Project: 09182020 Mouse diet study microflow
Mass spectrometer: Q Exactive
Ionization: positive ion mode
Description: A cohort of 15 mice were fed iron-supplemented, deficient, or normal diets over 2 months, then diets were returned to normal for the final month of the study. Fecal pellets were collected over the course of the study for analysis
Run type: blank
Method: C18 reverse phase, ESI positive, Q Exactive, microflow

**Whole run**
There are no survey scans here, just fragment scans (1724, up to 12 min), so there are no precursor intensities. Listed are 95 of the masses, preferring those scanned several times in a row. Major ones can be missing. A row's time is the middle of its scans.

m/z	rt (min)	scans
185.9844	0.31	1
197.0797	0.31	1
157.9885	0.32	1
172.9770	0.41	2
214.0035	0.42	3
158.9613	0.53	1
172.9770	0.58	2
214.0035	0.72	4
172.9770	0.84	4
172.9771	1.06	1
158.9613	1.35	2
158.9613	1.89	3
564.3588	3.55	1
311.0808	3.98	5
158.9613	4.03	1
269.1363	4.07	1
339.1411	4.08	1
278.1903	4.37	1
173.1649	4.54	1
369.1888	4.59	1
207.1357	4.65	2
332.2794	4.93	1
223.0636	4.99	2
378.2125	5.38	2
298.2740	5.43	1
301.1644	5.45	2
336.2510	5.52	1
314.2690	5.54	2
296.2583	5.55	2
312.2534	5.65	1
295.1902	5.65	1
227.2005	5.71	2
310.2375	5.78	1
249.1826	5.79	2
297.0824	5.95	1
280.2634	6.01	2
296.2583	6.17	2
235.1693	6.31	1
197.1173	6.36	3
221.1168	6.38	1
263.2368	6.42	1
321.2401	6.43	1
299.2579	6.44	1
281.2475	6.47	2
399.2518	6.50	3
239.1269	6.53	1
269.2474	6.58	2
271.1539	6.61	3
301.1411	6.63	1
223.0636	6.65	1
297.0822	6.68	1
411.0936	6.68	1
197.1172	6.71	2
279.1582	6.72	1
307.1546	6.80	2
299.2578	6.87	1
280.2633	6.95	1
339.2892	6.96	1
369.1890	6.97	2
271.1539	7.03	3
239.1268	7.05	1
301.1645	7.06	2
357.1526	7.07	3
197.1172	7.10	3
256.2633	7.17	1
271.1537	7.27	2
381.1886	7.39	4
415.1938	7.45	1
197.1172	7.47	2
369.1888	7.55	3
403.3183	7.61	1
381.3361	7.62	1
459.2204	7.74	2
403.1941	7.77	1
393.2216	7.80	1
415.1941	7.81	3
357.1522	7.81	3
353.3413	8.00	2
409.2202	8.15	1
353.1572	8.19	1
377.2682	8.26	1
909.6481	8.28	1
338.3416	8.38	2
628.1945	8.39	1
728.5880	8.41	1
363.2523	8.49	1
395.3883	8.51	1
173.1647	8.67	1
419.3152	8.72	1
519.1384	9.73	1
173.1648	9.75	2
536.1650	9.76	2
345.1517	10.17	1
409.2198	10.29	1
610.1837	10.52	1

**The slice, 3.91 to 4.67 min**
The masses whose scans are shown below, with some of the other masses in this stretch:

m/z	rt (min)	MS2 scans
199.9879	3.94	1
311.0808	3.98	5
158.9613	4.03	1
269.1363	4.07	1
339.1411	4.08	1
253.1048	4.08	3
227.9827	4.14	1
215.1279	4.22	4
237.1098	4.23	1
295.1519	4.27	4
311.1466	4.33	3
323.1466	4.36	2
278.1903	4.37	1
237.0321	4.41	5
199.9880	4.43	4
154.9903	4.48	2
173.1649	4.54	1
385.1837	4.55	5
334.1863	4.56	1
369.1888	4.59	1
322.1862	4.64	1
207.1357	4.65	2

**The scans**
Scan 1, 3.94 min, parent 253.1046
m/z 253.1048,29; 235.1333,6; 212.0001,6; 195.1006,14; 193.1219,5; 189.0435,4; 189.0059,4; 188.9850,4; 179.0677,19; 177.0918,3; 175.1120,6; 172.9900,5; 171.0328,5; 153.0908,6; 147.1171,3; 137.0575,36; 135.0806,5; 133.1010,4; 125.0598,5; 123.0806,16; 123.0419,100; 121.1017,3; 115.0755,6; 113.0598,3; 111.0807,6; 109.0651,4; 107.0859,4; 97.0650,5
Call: Best ion formula, uncertain: C11H18NaO5+. (p = 0.56).
Peak formulas, by exact mass: 97.0650: C6H9O+; 109.0651: C7H9O+; 111.0807: C7H11O+; 115.0755: C6H11O2+; 125.0598: C7H9O2+; 133.1010: C10H13+; 135.0806: C9H11O+; 153.0908: C9H13O2+; 179.0677: C8H12NaO3+; 195.1006: C9H16NaO3+; 253.1048: C11H18NaO5+ precursor

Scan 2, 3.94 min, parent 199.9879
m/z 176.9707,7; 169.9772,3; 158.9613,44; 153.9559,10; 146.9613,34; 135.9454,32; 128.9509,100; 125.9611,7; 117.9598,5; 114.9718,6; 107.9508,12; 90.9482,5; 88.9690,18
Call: Reads as inorganic or metal-containing ion. (p = 0.80)

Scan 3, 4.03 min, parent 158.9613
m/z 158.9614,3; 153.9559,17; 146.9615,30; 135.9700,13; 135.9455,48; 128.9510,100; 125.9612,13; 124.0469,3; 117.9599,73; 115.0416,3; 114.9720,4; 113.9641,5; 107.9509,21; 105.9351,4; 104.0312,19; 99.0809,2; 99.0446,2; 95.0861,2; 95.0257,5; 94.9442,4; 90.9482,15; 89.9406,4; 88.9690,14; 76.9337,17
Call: Reads as salt cluster ion. (p = 0.80)

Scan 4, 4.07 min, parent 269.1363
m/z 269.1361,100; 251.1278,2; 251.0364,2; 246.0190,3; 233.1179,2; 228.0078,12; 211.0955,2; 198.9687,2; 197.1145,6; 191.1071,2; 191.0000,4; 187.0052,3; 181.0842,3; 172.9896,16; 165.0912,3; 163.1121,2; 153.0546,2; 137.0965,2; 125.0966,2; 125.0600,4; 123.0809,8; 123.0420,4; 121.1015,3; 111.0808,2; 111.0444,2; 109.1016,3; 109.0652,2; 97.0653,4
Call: The ion is C12H22NaO5+. Another ion of the same compound would help confirm this.

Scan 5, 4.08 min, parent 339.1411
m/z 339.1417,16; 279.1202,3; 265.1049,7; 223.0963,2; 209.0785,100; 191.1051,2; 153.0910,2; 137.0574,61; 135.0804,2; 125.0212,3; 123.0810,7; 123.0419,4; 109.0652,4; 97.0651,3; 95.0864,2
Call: C15H24NaO7+; most likely C15H24O7 as [M+Na]+. No structure assigned. (p = 0.89).
Peak formulas, by exact mass: 209.0785: C9H14NaO4+; 265.1049: C12H18NaO5+; 339.1417: C15H24NaO7+ precursor

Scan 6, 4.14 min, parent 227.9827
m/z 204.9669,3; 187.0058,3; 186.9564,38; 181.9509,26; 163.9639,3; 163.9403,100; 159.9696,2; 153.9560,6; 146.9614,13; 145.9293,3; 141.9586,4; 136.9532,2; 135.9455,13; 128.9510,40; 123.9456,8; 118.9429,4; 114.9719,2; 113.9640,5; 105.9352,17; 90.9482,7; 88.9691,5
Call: Reads as inorganic or metal-containing ion. (p = 0.80)

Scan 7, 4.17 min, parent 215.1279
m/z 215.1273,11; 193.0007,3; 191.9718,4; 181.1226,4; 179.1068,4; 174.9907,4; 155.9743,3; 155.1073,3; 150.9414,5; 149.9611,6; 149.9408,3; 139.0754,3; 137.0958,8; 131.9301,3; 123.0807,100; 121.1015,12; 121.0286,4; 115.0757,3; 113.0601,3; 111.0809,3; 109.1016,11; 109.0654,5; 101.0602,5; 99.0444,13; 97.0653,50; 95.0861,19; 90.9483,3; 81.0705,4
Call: C11H19O4+; most likely C11H18O4 as [M+H]+. No structure assigned. (p = 0.92).
Peak formulas, by exact mass: 81.0705: C6H9+; 95.0861: C7H11+; 97.0653: C6H9O+; 99.0444: C5H7O2+; 101.0602: C5H9O2+; 109.0654: C7H9O+; 109.1016: C8H13+; 179.1068: C11H15O2+; 215.1273: C11H19O4+ precursor

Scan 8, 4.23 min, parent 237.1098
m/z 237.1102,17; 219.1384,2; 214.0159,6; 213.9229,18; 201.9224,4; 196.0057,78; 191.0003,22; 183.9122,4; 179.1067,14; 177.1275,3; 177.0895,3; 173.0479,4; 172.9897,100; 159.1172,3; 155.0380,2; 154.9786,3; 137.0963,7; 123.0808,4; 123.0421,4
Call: Best ion formula, uncertain: C11H18NaO4+. May be an in-source fragment. Some main peaks are unassigned, so the spectrum may be mixed.

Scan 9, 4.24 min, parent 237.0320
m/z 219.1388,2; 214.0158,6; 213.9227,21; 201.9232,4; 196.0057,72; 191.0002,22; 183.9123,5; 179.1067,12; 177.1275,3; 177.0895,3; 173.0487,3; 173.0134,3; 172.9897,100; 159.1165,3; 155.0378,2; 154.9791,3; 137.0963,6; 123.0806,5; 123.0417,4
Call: Probably not a sample metabolite as such: iron adduct ion, FeC9H13N2O2+. (p = 0.55)

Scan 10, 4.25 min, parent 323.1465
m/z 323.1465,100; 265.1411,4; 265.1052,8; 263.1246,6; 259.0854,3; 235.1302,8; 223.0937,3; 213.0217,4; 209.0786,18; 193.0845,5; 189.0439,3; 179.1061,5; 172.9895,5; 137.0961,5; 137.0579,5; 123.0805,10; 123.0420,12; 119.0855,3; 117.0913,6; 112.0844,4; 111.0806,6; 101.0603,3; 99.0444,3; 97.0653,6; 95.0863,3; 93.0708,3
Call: Best ion formula, uncertain: C15H24NaO6+. (p = 0.89).
Peak formulas, by exact mass: 93.0708: C7H9+; 95.0863: C7H11+; 97.0653: C6H9O+; 99.0444: C5H7O2+; 101.0603: C5H9O2+; 111.0806: C7H11O+; 117.0913: C6H13O2+; 119.0855: C9H11+; 193.0845: C9H14NaO3+; 209.0786: C9H14NaO4+; 265.1052: C12H18NaO5+; 265.1411: C13H22NaO4+; 323.1465: C15H24NaO6+ precursor

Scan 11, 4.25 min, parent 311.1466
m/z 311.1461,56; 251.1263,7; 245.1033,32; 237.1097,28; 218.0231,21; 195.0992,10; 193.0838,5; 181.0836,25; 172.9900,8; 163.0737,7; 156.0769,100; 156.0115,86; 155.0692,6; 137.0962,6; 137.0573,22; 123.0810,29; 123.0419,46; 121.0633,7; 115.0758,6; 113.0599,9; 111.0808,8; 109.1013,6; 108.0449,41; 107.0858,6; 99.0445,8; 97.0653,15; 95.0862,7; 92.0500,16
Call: Best ion formula, uncertain: C14H24NaO6+. This scan alone may not settle the call. (p = 0.74).
Peak formulas, by exact mass: 95.0862: C7H11+; 97.0653: C6H9O+; 99.0445: C5H7O2+; 107.0858: C8H11+; 109.1013: C8H13+; 111.0808: C7H11O+; 113.0599: C6H9O2+; 115.0758: C6H11O2+; 121.0633: C6H10NaO+; 155.0692: C6H12NaO3+; 163.0737: C8H12NaO2+; 181.0836: C8H14NaO3+; 193.0838: C9H14NaO3+; 195.0992: C9H16NaO3+; 237.1097: C11H18NaO4+; 245.1033: C11H17O6+; 251.1263: C12H20NaO4+; 311.1461: C14H24NaO6+ precursor

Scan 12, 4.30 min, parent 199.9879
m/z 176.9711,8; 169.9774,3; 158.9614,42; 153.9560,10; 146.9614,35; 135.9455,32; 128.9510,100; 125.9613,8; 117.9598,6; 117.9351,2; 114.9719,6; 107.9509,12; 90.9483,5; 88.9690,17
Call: Reads as inorganic or metal-containing ion. (p = 0.80)

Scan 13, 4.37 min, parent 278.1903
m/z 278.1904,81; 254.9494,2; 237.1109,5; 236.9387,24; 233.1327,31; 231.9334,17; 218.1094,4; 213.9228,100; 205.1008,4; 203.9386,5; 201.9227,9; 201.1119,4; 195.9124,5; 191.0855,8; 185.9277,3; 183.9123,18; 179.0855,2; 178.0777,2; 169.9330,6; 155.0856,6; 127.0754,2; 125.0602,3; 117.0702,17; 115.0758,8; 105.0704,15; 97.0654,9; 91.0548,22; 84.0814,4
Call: The ion is C20H24N+.

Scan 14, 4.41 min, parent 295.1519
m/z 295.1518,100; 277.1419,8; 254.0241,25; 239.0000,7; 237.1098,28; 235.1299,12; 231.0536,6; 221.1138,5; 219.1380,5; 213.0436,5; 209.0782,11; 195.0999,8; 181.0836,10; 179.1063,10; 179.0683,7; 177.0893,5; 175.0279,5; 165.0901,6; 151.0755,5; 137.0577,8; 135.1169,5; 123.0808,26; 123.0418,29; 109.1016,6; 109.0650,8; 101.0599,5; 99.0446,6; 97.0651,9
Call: C14H24NaO5+; most likely C14H24O5 as [M+Na]+. No structure assigned. (p = 0.72).
Peak formulas, by exact mass: 97.0651: C6H9O+; 99.0446: C5H7O2+; 101.0599: C5H9O2+; 109.0650: C7H9O+; 109.1016: C8H13+; 135.1169: C10H15+; 151.0755: C9H11O2+; 165.0901: C8H14NaO2+; 177.0893: C9H14NaO2+; 179.0683: C8H12NaO3+; 181.0836: C8H14NaO3+; 195.0999: C9H16NaO3+; 219.1380: C14H19O2+; 237.1098: C11H18NaO4+; 277.1419: C14H22NaO4+; 295.1518: C14H24NaO5+ precursor

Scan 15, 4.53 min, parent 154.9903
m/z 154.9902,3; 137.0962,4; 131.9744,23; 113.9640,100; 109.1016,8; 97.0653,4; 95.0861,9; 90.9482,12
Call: Probably not a sample metabolite as such: iron adduct ion, FeC4H7N2O+. (p = 0.92)

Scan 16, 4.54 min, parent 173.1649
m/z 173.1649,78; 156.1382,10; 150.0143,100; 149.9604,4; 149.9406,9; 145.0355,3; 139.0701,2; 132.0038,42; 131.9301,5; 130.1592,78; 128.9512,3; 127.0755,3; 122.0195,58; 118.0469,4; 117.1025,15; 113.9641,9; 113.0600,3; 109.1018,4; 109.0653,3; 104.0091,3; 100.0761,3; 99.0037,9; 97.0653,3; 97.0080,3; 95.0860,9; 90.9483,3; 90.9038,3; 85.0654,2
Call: The ion is C9H21N2O+. Some main peaks are unassigned, so the spectrum may be mixed.

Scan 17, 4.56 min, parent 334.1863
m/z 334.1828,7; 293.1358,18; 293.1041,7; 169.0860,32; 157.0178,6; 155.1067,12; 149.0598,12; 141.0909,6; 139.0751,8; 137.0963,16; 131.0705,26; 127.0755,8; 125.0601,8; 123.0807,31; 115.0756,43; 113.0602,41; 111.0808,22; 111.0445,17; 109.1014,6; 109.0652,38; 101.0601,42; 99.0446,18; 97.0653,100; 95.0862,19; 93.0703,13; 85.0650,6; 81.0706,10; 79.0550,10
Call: C15H28NO7+; most likely C15H24O7 as [M+NH4]+. No structure assigned. (p = 0.91).
Peak formulas, by exact mass: 79.0550: C6H7+; 81.0706: C6H9+; 85.0650: C5H9O+; 93.0703: C7H9+; 95.0862: C7H11+; 97.0653: C6H9O+; 99.0446: C5H7O2+; 101.0601: C5H9O2+; 109.0652: C7H9O+; 109.1014: C8H13+; 111.0445: C6H7O2+; 111.0808: C7H11O+; 113.0602: C6H9O2+; 115.0756: C6H11O2+; 125.0601: C7H9O2+; 127.0755: C7H11O2+; 131.0705: C6H11O3+; 139.0751: C8H11O2+; 141.0909: C8H13O2+; 149.0598: C9H9O2+; 155.1067: C9H15O2+; 169.0860: C9H13O3+

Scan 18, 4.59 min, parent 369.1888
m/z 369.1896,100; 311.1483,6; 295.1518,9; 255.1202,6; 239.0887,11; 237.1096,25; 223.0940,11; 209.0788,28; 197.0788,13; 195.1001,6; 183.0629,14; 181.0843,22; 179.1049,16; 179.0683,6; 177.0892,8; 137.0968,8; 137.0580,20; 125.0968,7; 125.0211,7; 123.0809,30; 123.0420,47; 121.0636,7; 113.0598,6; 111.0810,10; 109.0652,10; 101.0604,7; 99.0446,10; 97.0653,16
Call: C17H30NaO7+; most likely C17H30O7 as [M+Na]+. No structure assigned. (p = 0.81).
Peak formulas, by exact mass: 97.0653: C6H9O+; 99.0446: C5H7O2+; 101.0604: C5H9O2+; 109.0652: C7H9O+; 111.0810: C7H11O+; 113.0598: C6H9O2+; 121.0636: C6H10NaO+; 125.0211: C4H6NaO3+; 125.0968: C8H13O+; 177.0892: C9H14NaO2+; 179.0683: C8H12NaO3+; 179.1049: C9H16NaO2+; 181.0843: C8H14NaO3+; 183.0629: C7H12NaO4+; 195.1001: C9H16NaO3+; 197.0788: C8H14NaO4+; 209.0788: C9H14NaO4+; 223.0940: C10H16NaO4+; 237.1096: C11H18NaO4+; 255.1202: C11H20NaO5+; 295.1518: C14H24NaO5+; 311.1483: C14H24NaO6+; 369.1896: C17H30NaO7+ precursor

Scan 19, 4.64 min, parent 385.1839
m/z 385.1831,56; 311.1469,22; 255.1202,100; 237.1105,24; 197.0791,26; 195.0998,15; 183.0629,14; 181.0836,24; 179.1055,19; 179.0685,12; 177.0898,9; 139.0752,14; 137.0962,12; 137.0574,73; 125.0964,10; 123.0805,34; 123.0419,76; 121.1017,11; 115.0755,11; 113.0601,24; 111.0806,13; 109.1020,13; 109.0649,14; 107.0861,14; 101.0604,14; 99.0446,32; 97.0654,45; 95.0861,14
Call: Best ion formula, uncertain: C17H30NaO8+. Another ion of the same compound would help confirm this. (p = 0.69).
Peak formulas, by exact mass: 95.0861: C7H11+; 97.0654: C6H9O+; 99.0446: C5H7O2+; 101.0604: C5H9O2+; 107.0861: C8H11+; 109.0649: C7H9O+; 109.1020: C8H13+; 111.0806: C7H11O+; 113.0601: C6H9O2+; 115.0755: C6H11O2+; 125.0964: C8H13O+; 139.0752: C8H11O2+; 177.0898: C9H14NaO2+; 179.0685: C8H12NaO3+; 179.1055: C9H16NaO2+; 181.0836: C8H14NaO3+; 183.0629: C7H12NaO4+; 195.0998: C9H16NaO3+; 197.0791: C8H14NaO4+; 237.1105: C11H18NaO4+; 255.1202: C11H20NaO5+; 311.1469: C14H24NaO6+; 385.1831: C17H30NaO8+ precursor

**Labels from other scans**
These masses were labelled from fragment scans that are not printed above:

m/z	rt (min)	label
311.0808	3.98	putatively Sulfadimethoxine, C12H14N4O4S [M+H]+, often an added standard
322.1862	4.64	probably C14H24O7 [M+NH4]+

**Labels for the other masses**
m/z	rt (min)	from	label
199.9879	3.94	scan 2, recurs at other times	probably an inorganic or metal-containing ion (perhaps background, or a peak's tail)
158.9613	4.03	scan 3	probably a salt cluster ion
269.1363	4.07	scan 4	probably C12H22NaO5+
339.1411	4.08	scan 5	probably C15H24O7 [M+Na]+
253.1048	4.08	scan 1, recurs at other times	tentatively C11H18NaO5+ (perhaps background, or a peak's tail)
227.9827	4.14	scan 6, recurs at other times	probably an inorganic or metal-containing ion (perhaps background, or a peak's tail)
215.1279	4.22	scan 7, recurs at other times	probably C11H18O4 [M+H]+ (perhaps background, or a peak's tail)
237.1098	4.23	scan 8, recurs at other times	tentatively C11H18NaO4+ (the spectrum may be mixed) (perhaps background, or a peak's tail)
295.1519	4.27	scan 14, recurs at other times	probably C14H24O5 [M+Na]+ (perhaps background, or a peak's tail)
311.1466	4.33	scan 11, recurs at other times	tentatively C14H24NaO6+ (perhaps background, or a peak's tail)
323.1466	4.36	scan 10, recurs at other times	tentatively C15H24NaO6+ (perhaps background, or a peak's tail)
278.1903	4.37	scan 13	probably C20H24N+
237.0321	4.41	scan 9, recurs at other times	probably an iron adduct ion (perhaps background, or a peak's tail)
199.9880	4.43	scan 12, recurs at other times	probably an inorganic or metal-containing ion (perhaps background, or a peak's tail)
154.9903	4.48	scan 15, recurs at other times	probably an iron adduct ion (perhaps background, or a peak's tail)
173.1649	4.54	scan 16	probably C9H21N2O+ (the spectrum may be mixed)
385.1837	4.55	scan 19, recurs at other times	tentatively C17H30NaO8+ (perhaps background, or a peak's tail)
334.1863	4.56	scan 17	probably C15H24O7 [M+NH4]+
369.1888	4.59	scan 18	probably C17H30O7 [M+Na]+
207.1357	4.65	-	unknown